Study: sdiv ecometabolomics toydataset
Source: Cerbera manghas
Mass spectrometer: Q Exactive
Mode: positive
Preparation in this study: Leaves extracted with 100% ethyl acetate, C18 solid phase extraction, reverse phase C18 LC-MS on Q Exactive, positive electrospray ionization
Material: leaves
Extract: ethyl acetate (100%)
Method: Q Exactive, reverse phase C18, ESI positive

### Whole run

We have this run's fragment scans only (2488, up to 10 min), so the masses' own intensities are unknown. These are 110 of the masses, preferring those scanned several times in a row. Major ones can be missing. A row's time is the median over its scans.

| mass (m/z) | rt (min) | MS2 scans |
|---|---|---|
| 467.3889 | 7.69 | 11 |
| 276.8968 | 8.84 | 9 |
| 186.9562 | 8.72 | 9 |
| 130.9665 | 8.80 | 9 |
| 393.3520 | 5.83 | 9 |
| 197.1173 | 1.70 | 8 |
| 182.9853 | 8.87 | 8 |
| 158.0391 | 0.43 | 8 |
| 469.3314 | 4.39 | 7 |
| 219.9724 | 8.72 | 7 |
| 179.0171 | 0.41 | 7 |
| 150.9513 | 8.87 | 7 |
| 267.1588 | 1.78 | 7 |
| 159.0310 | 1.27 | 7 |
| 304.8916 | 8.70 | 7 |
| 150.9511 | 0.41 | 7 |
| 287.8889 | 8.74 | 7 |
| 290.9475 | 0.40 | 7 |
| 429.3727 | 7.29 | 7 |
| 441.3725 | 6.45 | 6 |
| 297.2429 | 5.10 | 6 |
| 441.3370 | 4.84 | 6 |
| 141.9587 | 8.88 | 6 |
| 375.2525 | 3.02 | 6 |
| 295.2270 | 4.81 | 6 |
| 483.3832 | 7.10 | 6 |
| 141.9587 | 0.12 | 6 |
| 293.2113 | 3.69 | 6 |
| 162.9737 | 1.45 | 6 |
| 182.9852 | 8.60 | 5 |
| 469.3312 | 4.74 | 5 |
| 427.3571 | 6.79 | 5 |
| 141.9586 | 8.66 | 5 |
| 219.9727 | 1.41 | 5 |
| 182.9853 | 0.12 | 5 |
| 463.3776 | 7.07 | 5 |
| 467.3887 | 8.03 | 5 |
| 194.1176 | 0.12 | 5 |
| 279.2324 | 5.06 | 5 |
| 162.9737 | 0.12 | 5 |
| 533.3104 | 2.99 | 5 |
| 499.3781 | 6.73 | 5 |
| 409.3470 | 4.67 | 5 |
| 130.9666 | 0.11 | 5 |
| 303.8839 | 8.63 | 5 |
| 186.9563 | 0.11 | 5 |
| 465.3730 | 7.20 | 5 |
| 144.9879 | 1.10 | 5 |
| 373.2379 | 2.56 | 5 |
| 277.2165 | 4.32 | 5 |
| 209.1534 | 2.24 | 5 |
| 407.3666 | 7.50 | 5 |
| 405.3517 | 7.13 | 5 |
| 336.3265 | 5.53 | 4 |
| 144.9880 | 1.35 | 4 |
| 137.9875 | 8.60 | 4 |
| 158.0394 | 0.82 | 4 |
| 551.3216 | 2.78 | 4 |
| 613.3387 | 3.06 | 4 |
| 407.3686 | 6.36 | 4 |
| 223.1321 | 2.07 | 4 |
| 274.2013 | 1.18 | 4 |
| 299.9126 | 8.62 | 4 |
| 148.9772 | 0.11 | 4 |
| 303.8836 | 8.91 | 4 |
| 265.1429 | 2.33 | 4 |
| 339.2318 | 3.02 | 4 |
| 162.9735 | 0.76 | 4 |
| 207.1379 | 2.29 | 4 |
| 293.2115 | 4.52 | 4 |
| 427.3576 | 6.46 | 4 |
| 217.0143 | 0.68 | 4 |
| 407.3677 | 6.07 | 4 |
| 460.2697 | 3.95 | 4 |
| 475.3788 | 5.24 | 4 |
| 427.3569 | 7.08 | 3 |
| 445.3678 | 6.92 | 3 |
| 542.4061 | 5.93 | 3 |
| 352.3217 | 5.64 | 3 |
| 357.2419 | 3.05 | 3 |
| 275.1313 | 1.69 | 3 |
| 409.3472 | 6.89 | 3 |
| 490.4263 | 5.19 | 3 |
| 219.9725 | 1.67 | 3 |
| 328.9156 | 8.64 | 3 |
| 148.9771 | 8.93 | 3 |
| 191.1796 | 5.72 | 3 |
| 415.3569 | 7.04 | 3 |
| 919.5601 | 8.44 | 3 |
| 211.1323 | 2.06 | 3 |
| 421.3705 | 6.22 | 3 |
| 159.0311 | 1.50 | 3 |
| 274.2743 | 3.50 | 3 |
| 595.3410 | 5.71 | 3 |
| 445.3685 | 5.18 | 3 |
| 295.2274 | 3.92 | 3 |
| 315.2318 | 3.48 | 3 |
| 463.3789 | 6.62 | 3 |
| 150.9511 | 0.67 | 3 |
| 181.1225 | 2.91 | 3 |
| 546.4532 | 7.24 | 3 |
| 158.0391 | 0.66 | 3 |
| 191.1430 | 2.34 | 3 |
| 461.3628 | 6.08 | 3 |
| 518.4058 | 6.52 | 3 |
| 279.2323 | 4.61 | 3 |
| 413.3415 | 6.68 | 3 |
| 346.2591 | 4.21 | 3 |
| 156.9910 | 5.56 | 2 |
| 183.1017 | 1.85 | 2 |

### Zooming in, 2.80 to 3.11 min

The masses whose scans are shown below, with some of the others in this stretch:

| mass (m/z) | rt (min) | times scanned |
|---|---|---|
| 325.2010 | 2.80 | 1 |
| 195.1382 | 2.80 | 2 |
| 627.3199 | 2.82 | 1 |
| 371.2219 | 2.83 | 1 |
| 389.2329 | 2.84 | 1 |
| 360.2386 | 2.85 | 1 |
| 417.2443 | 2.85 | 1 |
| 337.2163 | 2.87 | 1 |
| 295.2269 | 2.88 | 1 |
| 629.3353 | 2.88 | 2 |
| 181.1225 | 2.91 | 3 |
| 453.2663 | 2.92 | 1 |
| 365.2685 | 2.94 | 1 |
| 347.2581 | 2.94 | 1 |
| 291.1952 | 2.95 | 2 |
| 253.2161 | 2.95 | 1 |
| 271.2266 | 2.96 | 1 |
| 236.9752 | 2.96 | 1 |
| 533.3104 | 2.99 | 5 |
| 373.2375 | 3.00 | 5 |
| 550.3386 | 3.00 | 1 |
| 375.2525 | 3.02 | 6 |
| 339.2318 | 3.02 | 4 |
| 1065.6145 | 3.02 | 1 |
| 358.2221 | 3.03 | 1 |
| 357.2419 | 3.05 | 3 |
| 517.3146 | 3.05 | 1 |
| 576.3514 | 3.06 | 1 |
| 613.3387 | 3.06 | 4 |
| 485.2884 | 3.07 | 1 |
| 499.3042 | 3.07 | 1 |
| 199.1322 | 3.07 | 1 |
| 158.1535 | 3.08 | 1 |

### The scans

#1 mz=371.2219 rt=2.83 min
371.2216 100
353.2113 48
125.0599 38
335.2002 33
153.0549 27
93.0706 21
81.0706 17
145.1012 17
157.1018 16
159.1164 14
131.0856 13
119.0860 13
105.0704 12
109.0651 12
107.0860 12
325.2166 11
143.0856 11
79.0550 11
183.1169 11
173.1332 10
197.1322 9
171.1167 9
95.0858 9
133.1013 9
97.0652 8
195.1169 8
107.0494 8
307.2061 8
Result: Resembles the [M+H-H2O]+ spectrum of Gitoxigenin (CC12CCC(O)CC1CCC1C2CCC2(C)C(C3=CC(=O)OC3)C(O)CC12O, m/z 373.2373); the precursor differs by -H2. That gives C23H31O4+. The formula is firmer than the structure.
Annotated peaks: 371.2216 C23H31O4+ (precursor) | 353.2113 C23H29O3+ | 335.2002 C23H27O2+ | 307.2061 C22H27O+ | 197.1322 C15H17+ | 195.1169 C15H15+ | 183.1169 C14H15+ | 173.1332 C13H17+ | 171.1167 C13H15+ | 159.1164 C12H15+ | 157.1018 C12H13+ | 143.0856 C11H11+ | 131.0856 C10H11+ | 119.0860 C9H11+ | 107.0860 C8H11+ | 105.0704 C8H9+ | 95.0858 C7H11+ | 93.0706 C7H9+ | 81.0706 C6H9+ | 79.0550 C6H7+

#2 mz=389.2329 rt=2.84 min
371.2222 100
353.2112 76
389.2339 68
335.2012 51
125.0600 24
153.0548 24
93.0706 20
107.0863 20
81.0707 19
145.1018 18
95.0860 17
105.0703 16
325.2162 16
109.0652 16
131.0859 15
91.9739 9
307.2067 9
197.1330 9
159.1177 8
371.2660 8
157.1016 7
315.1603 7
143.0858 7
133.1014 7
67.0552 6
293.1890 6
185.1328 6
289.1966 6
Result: Ion formula C23H33O5+; adduct and structure open. (p = 0.99).
Annotated peaks: 389.2339 C23H33O5+ (precursor) | 371.2222 C23H31O4+ | 353.2112 C23H29O3+ | 335.2012 C23H27O2+ | 325.2162 C22H29O2+ | 315.1603 C19H23O4+ | 307.2067 C22H27O+ | 293.1890 C21H25O+ | 289.1966 C22H25+ | 197.1330 C15H17+ | 185.1328 C14H17+ | 159.1177 C12H15+ | 157.1016 C12H13+ | 153.0548 C8H9O3+ | 143.0858 C11H11+ | 131.0859 C10H11+ | 125.0600 C7H9O2+ | 109.0652 C7H9O+ | 107.0863 C8H11+ | 105.0703 C8H9+ | 95.0860 C7H11+ | 93.0706 C7H9+ | 81.0707 C6H9+ | 67.0552 C5H7+

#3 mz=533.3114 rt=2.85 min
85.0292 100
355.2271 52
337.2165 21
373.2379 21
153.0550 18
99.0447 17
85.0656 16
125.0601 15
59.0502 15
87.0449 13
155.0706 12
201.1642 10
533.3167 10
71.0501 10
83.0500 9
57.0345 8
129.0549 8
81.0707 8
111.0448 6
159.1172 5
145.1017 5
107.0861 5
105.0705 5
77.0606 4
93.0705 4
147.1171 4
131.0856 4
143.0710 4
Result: C30H45O8+; most likely C30H44O8 as [M+H]+. No structure assigned. (p = 0.91).
Annotated peaks: 533.3167 C30H45O8+ (precursor) | 373.2379 C23H33O4+ | 355.2271 C23H31O3+ | 337.2165 C23H29O2+ | 201.1642 C15H21+ | 159.1172 C12H15+ | 155.0706 C8H11O3+ | 153.0550 C8H9O3+ | 129.0549 C6H9O3+ | 125.0601 C7H9O2+ | 111.0448 C6H7O2+ | 107.0861 C8H11+ | 105.0705 C8H9+ | 99.0447 C5H7O2+ | 93.0705 C7H9+ | 87.0449 C4H7O2+ | 85.0656 C5H9O+ | 85.0292 C4H5O2+ | 83.0500 C5H7O+ | 81.0707 C6H9+ | 77.0606 C3H9O2+ | 71.0501 C4H7O+ | 59.0502 C3H7O+ | 57.0345 C3H5O+

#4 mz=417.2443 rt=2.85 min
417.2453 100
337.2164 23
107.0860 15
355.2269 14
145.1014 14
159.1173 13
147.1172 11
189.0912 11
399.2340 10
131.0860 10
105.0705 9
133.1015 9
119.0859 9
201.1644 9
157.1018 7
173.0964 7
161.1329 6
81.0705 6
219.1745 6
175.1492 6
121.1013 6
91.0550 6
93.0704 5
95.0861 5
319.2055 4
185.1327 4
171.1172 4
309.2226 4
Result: Neutral losses: H2O to 399.2340. Formula candidates: C28H33O3+ 0.54; C25H37O3S+ 0.11. If C28H33O3+: assigned product ions: 399.2340 C28H31O2+, 337.2164 C23H29O2+, 319.2055 C23H27O+, 309.2226 C22H29O+, 219.1745 C15H23O+, 201.1644 C15H21+, 189.0912 C12H13O2+, 185.1327 C14H17+, 175.1492 C13H19+, 173.0964 C12H13O+, 171.1172 C13H15+, 161.1329 C12H17+, 159.1173 C12H15+, 157.1018 C12H13+, 131.0860 C10H11+, 119.0859 C9H11+, 107.0860 C8H11+, 105.0705 C8H9+, 95.0861 C7H11+, 93.0704 C7H9+, 91.0550 C7H7+, 81.0705 C6H9+. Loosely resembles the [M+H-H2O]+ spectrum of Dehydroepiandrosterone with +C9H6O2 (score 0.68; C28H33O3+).

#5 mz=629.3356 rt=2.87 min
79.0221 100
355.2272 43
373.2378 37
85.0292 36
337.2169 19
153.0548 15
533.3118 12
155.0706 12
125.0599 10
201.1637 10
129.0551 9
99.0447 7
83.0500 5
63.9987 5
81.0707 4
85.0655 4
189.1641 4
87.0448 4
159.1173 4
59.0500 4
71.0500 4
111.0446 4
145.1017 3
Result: By mass alone: 99.0447 C5H7O2+, 85.0292 C4H5O2+, 83.0500 C5H7O+. Formula candidates: C32H53O10S+ 0.20.

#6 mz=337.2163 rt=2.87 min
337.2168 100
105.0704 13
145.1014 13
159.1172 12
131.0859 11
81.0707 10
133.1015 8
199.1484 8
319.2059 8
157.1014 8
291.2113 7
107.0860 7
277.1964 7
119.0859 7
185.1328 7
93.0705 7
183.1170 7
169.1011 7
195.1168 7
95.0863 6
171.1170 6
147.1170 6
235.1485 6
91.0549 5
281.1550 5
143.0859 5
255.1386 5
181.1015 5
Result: Ion formula C23H29O2+; adduct and structure open. (p = 1.00).
Annotated peaks: 337.2168 C23H29O2+ (precursor) | 319.2059 C23H27O+ | 291.2113 C22H27+ | 281.1550 C19H21O2+ | 277.1964 C21H25+ | 255.1386 C17H19O2+ | 235.1485 C18H19+ | 199.1484 C15H19+ | 195.1168 C15H15+ | 185.1328 C14H17+ | 183.1170 C14H15+ | 181.1015 C14H13+ | 171.1170 C13H15+ | 169.1011 C13H13+ | 159.1172 C12H15+ | 157.1014 C12H13+ | 143.0859 C11H11+ | 131.0859 C10H11+ | 119.0859 C9H11+ | 107.0860 C8H11+ | 105.0704 C8H9+ | 95.0863 C7H11+ | 93.0705 C7H9+ | 91.0549 C7H7+ | 81.0707 C6H9+

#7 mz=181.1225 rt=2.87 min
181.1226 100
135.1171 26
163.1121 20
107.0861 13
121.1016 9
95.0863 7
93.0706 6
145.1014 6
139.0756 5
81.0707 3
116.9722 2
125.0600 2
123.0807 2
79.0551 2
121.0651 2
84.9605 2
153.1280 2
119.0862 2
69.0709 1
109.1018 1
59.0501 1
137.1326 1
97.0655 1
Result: Neutral formula C11H16O2 ([M+H]+); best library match Dihydroactinidiolide, SMILES CC1(C)CCCC2(C)OC(=O)C=C12. Belongs to Organoheterocyclic compounds > Benzofurans.
Annotated peaks: 181.1226 C11H17O2+ (precursor) | 163.1121 C11H15O+ | 153.1280 C10H17O+ | 139.0756 C8H11O2+ | 137.1326 C10H17+ | 125.0600 C7H9O2+ | 123.0807 C8H11O+ | 121.0651 C8H9O+ | 119.0862 C9H11+ | 109.1018 C8H13+ | 107.0861 C8H11+ | 97.0655 C6H9O+ | 95.0863 C7H11+ | 93.0706 C7H9+ | 81.0707 C6H9+ | 79.0551 C6H7+ | 69.0709 C5H9+ | 59.0501 C3H7O+

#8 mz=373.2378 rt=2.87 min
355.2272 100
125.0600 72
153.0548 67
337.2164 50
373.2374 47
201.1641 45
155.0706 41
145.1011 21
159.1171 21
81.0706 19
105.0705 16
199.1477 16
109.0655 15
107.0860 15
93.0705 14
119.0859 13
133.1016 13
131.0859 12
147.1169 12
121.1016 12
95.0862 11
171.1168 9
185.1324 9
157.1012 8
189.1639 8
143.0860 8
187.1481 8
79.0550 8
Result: Ion formula C23H33O4+; adduct and structure open. (p = 1.00).
Annotated peaks: 373.2374 C23H33O4+ (precursor) | 355.2272 C23H31O3+ | 337.2164 C23H29O2+ | 201.1641 C15H21+ | 199.1477 C15H19+ | 189.1639 C14H21+ | 187.1481 C14H19+ | 185.1324 C14H17+ | 171.1168 C13H15+ | 159.1171 C12H15+ | 157.1012 C12H13+ | 155.0706 C8H11O3+ | 153.0548 C8H9O3+ | 143.0860 C11H11+ | 131.0859 C10H11+ | 125.0600 C7H9O2+ | 119.0859 C9H11+ | 109.0655 C7H9O+ | 107.0860 C8H11+ | 105.0705 C8H9+ | 95.0862 C7H11+ | 93.0705 C7H9+ | 81.0706 C6H9+ | 79.0550 C6H7+

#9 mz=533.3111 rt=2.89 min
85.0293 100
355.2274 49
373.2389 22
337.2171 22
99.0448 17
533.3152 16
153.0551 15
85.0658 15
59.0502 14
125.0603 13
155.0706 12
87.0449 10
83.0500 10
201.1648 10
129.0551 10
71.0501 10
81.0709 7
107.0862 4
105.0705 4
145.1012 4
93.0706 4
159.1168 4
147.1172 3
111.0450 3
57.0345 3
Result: C30H45O8+; most likely C30H44O8 as [M+H]+. No structure assigned. (p = 0.91).
Annotated peaks: 533.3152 C30H45O8+ (precursor) | 373.2389 C23H33O4+ | 355.2274 C23H31O3+ | 337.2171 C23H29O2+ | 201.1648 C15H21+ | 155.0706 C8H11O3+ | 153.0551 C8H9O3+ | 129.0551 C6H9O3+ | 125.0603 C7H9O2+ | 99.0448 C5H7O2+ | 87.0449 C4H7O2+ | 85.0658 C5H9O+ | 85.0293 C4H5O2+ | 83.0500 C5H7O+ | 81.0709 C6H9+ | 71.0501 C4H7O+ | 59.0502 C3H7O+

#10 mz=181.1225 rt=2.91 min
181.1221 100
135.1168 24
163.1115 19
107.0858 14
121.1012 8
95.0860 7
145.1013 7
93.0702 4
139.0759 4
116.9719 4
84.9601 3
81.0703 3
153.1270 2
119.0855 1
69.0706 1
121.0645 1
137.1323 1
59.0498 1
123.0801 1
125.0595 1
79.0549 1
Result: Putatively Dihydroactinidiolide (C11H16O2, [M+H]+): CC1(C)CCCC2(C)OC(=O)C=C12. (Benzofurans).
Annotated peaks: 181.1221 C11H17O2+ (precursor) | 163.1115 C11H15O+ | 153.1270 C10H17O+ | 139.0759 C8H11O2+ | 137.1323 C10H17+ | 125.0595 C7H9O2+ | 123.0801 C8H11O+ | 121.0645 C8H9O+ | 119.0855 C9H11+ | 107.0858 C8H11+ | 95.0860 C7H11+ | 93.0702 C7H9+ | 81.0703 C6H9+ | 79.0549 C6H7+ | 69.0706 C5H9+ | 59.0498 C3H7O+

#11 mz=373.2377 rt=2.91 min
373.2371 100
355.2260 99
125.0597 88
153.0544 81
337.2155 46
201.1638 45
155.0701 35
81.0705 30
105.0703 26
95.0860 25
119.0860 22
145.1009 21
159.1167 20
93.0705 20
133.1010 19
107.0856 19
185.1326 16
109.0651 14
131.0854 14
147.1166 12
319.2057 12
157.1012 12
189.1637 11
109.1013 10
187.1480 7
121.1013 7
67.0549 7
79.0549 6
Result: Ion formula C23H33O4+; adduct and structure open. (p = 1.00).
Annotated peaks: 373.2371 C23H33O4+ (precursor) | 355.2260 C23H31O3+ | 337.2155 C23H29O2+ | 319.2057 C23H27O+ | 201.1638 C15H21+ | 189.1637 C14H21+ | 187.1480 C14H19+ | 185.1326 C14H17+ | 159.1167 C12H15+ | 157.1012 C12H13+ | 155.0701 C8H11O3+ | 153.0544 C8H9O3+ | 131.0854 C10H11+ | 125.0597 C7H9O2+ | 119.0860 C9H11+ | 109.1013 C8H13+ | 109.0651 C7H9O+ | 107.0856 C8H11+ | 105.0703 C8H9+ | 95.0860 C7H11+ | 93.0705 C7H9+ | 81.0705 C6H9+ | 79.0549 C6H7+ | 67.0549 C5H7+

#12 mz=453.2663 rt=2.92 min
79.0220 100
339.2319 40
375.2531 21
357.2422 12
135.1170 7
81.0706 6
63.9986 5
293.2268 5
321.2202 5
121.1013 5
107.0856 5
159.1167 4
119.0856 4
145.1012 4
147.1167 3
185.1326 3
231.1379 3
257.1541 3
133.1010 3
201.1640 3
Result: Formula candidates: C25H41O5S+ 0.83. If C25H41O5S+: peaks explained: 375.2531 C23H35O4+, 357.2422 C23H33O3+, 339.2319 C23H31O2+, 321.2202 C23H29O+, 293.2268 C22H29+, 107.0856 C8H11+, 81.0706 C6H9+, 79.0220 C2H7OS+.

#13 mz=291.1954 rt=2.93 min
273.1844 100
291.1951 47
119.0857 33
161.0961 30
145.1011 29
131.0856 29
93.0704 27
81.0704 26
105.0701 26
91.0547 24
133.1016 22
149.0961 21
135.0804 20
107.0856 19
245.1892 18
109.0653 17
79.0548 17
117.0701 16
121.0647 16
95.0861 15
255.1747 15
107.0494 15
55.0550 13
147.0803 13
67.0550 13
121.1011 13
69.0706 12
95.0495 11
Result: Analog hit: FA 18:2;O3 | [M+H-2H2O]+ | delta -2.0157 | -H2. Ion formula C18H27O3+. The formula is firmer than the structure.
Annotated peaks: 291.1951 C18H27O3+ (precursor) | 273.1844 C18H25O2+ | 255.1747 C18H23O+ | 245.1892 C17H25O+ | 161.0961 C11H13O+ | 149.0961 C10H13O+ | 147.0803 C10H11O+ | 135.0804 C9H11O+ | 131.0856 C10H11+ | 121.0647 C8H9O+ | 119.0857 C9H11+ | 117.0701 C9H9+ | 109.0653 C7H9O+ | 107.0856 C8H11+ | 107.0494 C7H7O+ | 105.0701 C8H9+ | 95.0861 C7H11+ | 95.0495 C6H7O+ | 93.0704 C7H9+ | 91.0547 C7H7+ | 81.0704 C6H9+ | 79.0548 C6H7+ | 69.0706 C5H9+ | 67.0550 C5H7+ | 55.0550 C4H7+

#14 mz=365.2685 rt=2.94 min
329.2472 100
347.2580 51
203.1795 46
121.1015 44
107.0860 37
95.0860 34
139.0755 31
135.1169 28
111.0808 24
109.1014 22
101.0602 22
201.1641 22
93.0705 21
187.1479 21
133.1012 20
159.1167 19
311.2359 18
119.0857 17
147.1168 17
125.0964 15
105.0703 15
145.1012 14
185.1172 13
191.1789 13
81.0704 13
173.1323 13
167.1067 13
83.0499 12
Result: Ion formula C22H37O4+; adduct and structure open. (p = 0.98).
Annotated peaks: 347.2580 C22H35O3+ | 329.2472 C22H33O2+ | 311.2359 C22H31O+ | 203.1795 C15H23+ | 201.1641 C15H21+ | 191.1789 C14H23+ | 187.1479 C14H19+ | 185.1172 C10H17O3+ | 173.1323 C13H17+ | 167.1067 C10H15O2+ | 159.1167 C12H15+ | 139.0755 C8H11O2+ | 125.0964 C8H13O+ | 119.0857 C9H11+ | 111.0808 C7H11O+ | 109.1014 C8H13+ | 107.0860 C8H11+ | 105.0703 C8H9+ | 101.0602 C5H9O2+ | 95.0860 C7H11+ | 93.0705 C7H9+ | 83.0499 C5H7O+ | 81.0704 C6H9+

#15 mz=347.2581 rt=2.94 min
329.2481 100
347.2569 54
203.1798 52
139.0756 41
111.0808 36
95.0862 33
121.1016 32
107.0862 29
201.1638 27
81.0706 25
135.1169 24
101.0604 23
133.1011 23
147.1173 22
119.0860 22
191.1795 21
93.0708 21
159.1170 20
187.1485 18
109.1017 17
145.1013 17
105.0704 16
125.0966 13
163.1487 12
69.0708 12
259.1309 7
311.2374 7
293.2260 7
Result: Ion formula C22H35O3+; adduct and structure open. (p = 1.00).
Annotated peaks: 347.2569 C22H35O3+ (precursor) | 329.2481 C22H33O2+ | 311.2374 C22H31O+ | 293.2260 C22H29+ | 203.1798 C15H23+ | 201.1638 C15H21+ | 191.1795 C14H23+ | 187.1485 C14H19+ | 163.1487 C12H19+ | 159.1170 C12H15+ | 139.0756 C8H11O2+ | 125.0966 C8H13O+ | 119.0860 C9H11+ | 111.0808 C7H11O+ | 109.1017 C8H13+ | 107.0862 C8H11+ | 105.0704 C8H9+ | 101.0604 C5H9O2+ | 95.0862 C7H11+ | 93.0708 C7H9+ | 81.0706 C6H9+ | 69.0708 C5H9+

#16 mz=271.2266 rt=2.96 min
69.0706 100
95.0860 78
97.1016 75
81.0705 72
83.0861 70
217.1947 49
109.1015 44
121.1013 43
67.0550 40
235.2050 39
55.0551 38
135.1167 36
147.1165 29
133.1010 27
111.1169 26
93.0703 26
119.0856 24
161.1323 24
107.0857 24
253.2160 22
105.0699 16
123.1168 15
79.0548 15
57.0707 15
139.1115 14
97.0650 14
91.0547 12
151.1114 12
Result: Ion formula C16H31O3+; adduct and structure open. (p = 1.00). Class: Fatty Acyls.
Annotated peaks: 253.2160 C16H29O2+ | 235.2050 C16H27O+ | 217.1947 C16H25+ | 139.1115 C9H15O+ | 123.1168 C9H15+ | 119.0856 C9H11+ | 111.1169 C8H15+ | 109.1015 C8H13+ | 107.0857 C8H11+ | 105.0699 C8H9+ | 97.1016 C7H13+ | 97.0650 C6H9O+ | 95.0860 C7H11+ | 93.0703 C7H9+ | 91.0547 C7H7+ | 83.0861 C6H11+ | 81.0705 C6H9+ | 79.0548 C6H7+ | 69.0706 C5H9+ | 67.0550 C5H7+ | 57.0707 C4H9+ | 55.0551 C4H7+

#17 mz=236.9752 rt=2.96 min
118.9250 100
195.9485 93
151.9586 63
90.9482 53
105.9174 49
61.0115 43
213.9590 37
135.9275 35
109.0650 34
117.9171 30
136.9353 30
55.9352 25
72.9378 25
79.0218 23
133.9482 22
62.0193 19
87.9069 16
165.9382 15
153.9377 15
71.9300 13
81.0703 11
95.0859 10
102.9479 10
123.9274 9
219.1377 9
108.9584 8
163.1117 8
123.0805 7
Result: Likely inorganic or metal-containing ion. (p = 0.80)

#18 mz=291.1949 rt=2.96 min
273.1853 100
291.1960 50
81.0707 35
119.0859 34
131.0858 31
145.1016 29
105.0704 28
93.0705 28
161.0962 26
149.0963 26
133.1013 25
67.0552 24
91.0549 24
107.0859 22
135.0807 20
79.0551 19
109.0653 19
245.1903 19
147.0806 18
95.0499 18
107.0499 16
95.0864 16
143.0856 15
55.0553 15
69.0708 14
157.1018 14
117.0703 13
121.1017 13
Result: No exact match. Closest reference: Prostaglandin A1, CCCCCC(O)C=CC1C=CC(=O)C1CCCCCCC(=O)O ([M+H-H2O]+ 319.2268), shifted by -28.0313 (-C2H4). Ion formula C18H27O3+. Treat the relationship as a lead only.
Annotated peaks: 291.1960 C18H27O3+ (precursor) | 273.1853 C18H25O2+ | 245.1903 C17H25O+ | 161.0962 C11H13O+ | 157.1018 C12H13+ | 147.0806 C10H11O+ | 143.0856 C11H11+ | 135.0807 C9H11O+ | 131.0858 C10H11+ | 119.0859 C9H11+ | 117.0703 C9H9+ | 109.0653 C7H9O+ | 107.0859 C8H11+ | 107.0499 C7H7O+ | 105.0704 C8H9+ | 95.0864 C7H11+ | 95.0499 C6H7O+ | 93.0705 C7H9+ | 91.0549 C7H7+ | 81.0707 C6H9+ | 79.0551 C6H7+ | 69.0708 C5H9+ | 67.0552 C5H7+ | 55.0553 C4H7+

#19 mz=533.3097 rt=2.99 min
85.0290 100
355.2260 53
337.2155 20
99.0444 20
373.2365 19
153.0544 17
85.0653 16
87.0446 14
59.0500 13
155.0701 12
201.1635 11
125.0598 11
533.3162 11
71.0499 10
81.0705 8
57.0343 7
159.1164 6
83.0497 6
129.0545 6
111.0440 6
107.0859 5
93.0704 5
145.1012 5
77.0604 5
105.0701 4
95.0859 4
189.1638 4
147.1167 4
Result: C30H45O8+; most likely C30H44O8 as [M+H]+. No structure assigned. (p = 0.91).
Annotated peaks: 533.3162 C30H45O8+ (precursor) | 373.2365 C23H33O4+ | 355.2260 C23H31O3+ | 337.2155 C23H29O2+ | 201.1635 C15H21+ | 159.1164 C12H15+ | 155.0701 C8H11O3+ | 153.0544 C8H9O3+ | 129.0545 C6H9O3+ | 125.0598 C7H9O2+ | 111.0440 C6H7O2+ | 107.0859 C8H11+ | 105.0701 C8H9+ | 99.0444 C5H7O2+ | 93.0704 C7H9+ | 87.0446 C4H7O2+ | 85.0653 C5H9O+ | 85.0290 C4H5O2+ | 83.0497 C5H7O+ | 81.0705 C6H9+ | 77.0604 C3H9O2+ | 71.0499 C4H7O+ | 59.0500 C3H7O+ | 57.0343 C3H5O+

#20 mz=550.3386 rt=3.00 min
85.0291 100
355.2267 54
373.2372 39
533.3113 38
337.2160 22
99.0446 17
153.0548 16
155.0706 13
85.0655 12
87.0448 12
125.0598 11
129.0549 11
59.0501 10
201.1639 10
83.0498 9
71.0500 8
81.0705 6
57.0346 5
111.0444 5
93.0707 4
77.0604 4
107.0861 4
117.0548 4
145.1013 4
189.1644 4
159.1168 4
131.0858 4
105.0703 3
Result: Comes out with scan 3, and together they fit one molecule, C30H44O8, as [M+H]+ there and [M+NH4]+ here. That would make the ion C30H48NO8+.
Possible structures for C30H44O8 [M+NH4]+ (probability): Cardenolide B-1, COC1C(O)C(C)OC(OC2CCC3(C)C(CCC45OC46CCC(C4=CC(=O)OC4)C6(C)CCC35)C2)C1O, p=17% | COC1C(O)C(C)OC(OC2CCC3(C)C(CCC4C3CCC3(C)C(C5=CC(=O)OC5)=CCC43O)C2)C1O, p=9% | none of these, p=74%
Annotated peaks: 533.3113 C30H45O8+ | 373.2372 C23H33O4+ | 355.2267 C23H31O3+ | 201.1639 C15H21+ | 155.0706 C8H11O3+ | 153.0548 C8H9O3+ | 129.0549 C6H9O3+ | 125.0598 C7H9O2+ | 111.0444 C6H7O2+ | 99.0446 C5H7O2+ | 93.0707 C7H9+ | 87.0448 C4H7O2+ | 85.0655 C5H9O+ | 85.0291 C4H5O2+ | 83.0498 C5H7O+ | 81.0705 C6H9+ | 77.0604 C3H9O2+ | 71.0500 C4H7O+ | 59.0501 C3H7O+ | 57.0346 C3H5O+

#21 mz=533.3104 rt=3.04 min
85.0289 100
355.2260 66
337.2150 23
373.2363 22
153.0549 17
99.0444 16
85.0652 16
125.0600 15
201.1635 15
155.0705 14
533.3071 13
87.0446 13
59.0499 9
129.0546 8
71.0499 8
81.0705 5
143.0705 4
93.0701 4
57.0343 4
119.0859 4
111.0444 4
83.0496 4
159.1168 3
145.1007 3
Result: C30H45O8+; most likely C30H44O8 as [M+H]+. No structure assigned. (p = 0.91).
Annotated peaks: 533.3071 C30H45O8+ (precursor) | 373.2363 C23H33O4+ | 355.2260 C23H31O3+ | 337.2150 C23H29O2+ | 201.1635 C15H21+ | 155.0705 C8H11O3+ | 153.0549 C8H9O3+ | 143.0705 C7H11O3+ | 129.0546 C6H9O3+ | 125.0600 C7H9O2+ | 99.0444 C5H7O2+ | 87.0446 C4H7O2+ | 85.0652 C5H9O+ | 85.0289 C4H5O2+ | 81.0705 C6H9+ | 71.0499 C4H7O+ | 59.0499 C3H7O+

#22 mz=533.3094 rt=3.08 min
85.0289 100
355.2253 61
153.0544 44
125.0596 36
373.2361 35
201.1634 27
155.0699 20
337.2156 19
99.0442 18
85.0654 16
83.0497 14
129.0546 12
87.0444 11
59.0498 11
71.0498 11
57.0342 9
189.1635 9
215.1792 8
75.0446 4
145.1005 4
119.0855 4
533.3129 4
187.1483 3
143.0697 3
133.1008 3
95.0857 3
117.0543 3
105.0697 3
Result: C30H45O8+; most likely C30H44O8 as [M+H]+. No structure assigned. (p = 0.91).
Annotated peaks: 533.3129 C30H45O8+ (precursor) | 373.2361 C23H33O4+ | 337.2156 C23H29O2+ | 215.1792 C16H23+ | 201.1634 C15H21+ | 189.1635 C14H21+ | 155.0699 C8H11O3+ | 153.0544 C8H9O3+ | 129.0546 C6H9O3+ | 125.0596 C7H9O2+ | 99.0442 C5H7O2+ | 87.0444 C4H7O2+ | 85.0654 C5H9O+ | 85.0289 C4H5O2+ | 83.0497 C5H7O+ | 75.0446 C3H7O2+ | 71.0498 C4H7O+ | 59.0498 C3H7O+ | 57.0342 C3H5O+

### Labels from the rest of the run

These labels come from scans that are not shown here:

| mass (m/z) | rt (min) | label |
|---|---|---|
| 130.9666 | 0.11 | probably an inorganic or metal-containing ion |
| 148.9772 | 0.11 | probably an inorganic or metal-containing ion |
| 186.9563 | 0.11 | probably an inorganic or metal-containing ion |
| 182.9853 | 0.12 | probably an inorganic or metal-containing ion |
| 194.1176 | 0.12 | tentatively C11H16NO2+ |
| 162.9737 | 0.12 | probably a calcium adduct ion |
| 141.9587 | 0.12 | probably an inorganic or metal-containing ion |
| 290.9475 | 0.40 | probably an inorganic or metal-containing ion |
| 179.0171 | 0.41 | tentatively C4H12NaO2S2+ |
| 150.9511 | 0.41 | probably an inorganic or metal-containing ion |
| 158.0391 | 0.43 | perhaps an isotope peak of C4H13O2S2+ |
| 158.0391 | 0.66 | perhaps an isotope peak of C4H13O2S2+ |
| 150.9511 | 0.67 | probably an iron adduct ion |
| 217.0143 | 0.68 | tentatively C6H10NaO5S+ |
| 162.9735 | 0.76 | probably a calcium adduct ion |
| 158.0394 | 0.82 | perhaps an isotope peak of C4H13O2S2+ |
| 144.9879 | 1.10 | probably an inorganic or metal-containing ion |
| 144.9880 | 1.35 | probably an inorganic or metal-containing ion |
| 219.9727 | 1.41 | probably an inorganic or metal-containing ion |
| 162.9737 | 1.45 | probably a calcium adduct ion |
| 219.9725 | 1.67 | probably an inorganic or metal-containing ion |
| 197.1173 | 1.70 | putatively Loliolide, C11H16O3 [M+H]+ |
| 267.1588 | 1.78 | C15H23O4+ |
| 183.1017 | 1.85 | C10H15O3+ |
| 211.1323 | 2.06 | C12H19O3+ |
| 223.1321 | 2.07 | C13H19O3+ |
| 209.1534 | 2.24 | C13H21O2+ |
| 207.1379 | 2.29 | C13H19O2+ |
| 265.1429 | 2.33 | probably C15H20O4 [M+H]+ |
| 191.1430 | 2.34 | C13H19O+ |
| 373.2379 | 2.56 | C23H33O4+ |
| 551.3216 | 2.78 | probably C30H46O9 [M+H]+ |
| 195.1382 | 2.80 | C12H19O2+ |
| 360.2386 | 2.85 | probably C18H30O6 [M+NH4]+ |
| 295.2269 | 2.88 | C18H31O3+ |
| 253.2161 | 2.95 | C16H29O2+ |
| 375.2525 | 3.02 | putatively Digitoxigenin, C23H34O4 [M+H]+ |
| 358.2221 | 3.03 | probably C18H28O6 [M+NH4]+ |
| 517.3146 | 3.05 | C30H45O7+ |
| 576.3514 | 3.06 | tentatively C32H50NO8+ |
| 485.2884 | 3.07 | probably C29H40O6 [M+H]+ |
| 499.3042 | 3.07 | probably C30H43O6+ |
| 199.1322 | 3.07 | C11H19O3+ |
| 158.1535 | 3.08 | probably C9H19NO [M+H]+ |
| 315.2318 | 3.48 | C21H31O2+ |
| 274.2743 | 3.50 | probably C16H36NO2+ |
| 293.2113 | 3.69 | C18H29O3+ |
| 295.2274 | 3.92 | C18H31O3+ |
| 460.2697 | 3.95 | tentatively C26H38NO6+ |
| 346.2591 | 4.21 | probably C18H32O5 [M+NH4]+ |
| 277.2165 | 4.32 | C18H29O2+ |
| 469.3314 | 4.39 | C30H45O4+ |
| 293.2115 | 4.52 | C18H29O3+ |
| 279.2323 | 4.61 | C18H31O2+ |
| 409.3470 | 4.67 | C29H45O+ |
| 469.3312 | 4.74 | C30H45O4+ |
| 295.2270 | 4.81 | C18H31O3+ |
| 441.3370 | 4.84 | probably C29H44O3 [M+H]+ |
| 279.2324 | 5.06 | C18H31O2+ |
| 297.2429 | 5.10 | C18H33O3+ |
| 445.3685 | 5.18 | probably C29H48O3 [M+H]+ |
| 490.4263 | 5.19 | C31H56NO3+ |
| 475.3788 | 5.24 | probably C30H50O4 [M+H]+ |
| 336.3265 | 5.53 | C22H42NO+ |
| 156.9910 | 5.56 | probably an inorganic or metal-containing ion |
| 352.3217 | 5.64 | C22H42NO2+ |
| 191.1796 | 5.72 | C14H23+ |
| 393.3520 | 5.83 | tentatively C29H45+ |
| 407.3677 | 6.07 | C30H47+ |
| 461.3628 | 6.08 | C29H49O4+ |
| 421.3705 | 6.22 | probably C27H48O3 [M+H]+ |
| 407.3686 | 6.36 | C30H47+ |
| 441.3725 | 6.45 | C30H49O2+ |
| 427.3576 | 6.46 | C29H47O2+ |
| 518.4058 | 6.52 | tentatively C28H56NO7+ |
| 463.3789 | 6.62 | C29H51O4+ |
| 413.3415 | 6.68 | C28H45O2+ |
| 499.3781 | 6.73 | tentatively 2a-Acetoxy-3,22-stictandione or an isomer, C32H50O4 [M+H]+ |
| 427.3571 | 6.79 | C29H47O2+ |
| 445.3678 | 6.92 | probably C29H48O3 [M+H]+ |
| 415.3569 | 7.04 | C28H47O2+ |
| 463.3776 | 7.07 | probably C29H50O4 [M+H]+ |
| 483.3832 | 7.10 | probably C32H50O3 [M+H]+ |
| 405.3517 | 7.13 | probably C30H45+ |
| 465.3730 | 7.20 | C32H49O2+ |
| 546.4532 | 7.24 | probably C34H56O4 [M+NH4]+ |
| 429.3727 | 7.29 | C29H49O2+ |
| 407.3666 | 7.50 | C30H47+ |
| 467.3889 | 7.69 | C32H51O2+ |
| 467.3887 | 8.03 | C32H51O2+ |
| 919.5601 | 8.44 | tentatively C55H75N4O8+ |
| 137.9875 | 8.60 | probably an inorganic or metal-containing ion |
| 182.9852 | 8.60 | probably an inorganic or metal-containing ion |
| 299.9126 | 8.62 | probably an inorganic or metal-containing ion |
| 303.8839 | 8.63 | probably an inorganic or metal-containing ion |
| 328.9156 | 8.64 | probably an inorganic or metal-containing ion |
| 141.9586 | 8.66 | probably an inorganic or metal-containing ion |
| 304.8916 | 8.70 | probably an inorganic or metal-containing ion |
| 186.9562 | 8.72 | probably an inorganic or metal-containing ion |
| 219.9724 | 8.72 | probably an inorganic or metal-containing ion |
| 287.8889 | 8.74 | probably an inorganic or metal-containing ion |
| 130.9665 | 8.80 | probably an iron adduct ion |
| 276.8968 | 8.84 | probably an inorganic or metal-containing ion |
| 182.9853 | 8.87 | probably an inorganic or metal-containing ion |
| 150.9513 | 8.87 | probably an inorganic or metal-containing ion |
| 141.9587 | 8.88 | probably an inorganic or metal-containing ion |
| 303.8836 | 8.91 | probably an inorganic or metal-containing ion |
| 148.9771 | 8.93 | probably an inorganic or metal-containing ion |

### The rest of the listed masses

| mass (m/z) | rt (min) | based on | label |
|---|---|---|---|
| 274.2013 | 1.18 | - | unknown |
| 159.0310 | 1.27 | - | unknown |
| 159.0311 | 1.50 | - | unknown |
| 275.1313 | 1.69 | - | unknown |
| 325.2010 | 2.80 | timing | probably [M+H-H2O]+ of the molecule that gives 360.2386 (C18H30O6) |
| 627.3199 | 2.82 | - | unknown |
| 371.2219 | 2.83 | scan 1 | C23H31O4+ |
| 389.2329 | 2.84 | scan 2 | C23H33O5+ |
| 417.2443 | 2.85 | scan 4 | unknown |
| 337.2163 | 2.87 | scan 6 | C23H29O2+ |
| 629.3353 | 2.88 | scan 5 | unknown |
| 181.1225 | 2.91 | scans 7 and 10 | putatively Dihydroactinidiolide, C11H16O2 [M+H]+ |
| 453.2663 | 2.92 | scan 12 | unknown |
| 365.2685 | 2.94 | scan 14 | C22H37O4+ |
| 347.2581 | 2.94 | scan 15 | C22H35O3+ |
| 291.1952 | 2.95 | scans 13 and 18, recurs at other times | C18H27O3+ (perhaps background, or a peak's tail) |
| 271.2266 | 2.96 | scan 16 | C16H31O3+ |
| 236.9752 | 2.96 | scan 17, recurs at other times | probably an inorganic or metal-containing ion (perhaps background, or a peak's tail) |
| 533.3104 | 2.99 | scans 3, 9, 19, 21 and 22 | probably C30H44O8 [M+H]+ |
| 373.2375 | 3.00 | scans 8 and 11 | C23H33O4+ |
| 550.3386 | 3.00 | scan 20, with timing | probably [M+NH4]+ of the molecule that gives 533.3104 (C30H44O8) |
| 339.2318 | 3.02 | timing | probably [M+H-2H2O]+ of the molecule that gives 375.2525 (putatively Digitoxigenin) |
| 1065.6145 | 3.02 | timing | probably [2M+H]+ of the molecule that gives 533.3104 (C30H44O8) |
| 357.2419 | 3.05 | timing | probably [M+H-H2O]+ of the molecule that gives 375.2525 (putatively Digitoxigenin) |
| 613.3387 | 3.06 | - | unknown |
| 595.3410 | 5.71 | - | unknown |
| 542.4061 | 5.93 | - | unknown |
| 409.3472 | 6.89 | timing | probably [M+H-2H2O]+ of the molecule that gives 445.3678 (C29H48O3) |
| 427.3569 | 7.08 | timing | probably [M+H-2H2O]+ of the molecule that gives 463.3776 (C29H50O4) |

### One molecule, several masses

- At 2.85 min, 2 masses probably come from one molecule, C18H30O6: 360.2386 [M+NH4]+ and 325.2010 [M+H-H2O]+.
- At 2.99 min, 3 masses probably come from one molecule, C30H44O8: 533.3104 [M+H]+, 550.3386 [M+NH4]+ and 1065.6145 [2M+H]+.
- At 3.02 min, 3 masses probably come from one molecule, putatively Digitoxigenin (C23H34O4): 375.2525 [M+H]+, 357.2419 [M+H-H2O]+ and 339.2318 [M+H-2H2O]+.
- At 6.92 min, 2 masses probably come from one molecule, C29H48O3: 445.3678 [M+H]+ and 409.3472 [M+H-2H2O]+.
- At 7.07 min, 2 masses probably come from one molecule, C29H50O4: 463.3776 [M+H]+ and 427.3569 [M+H-2H2O]+.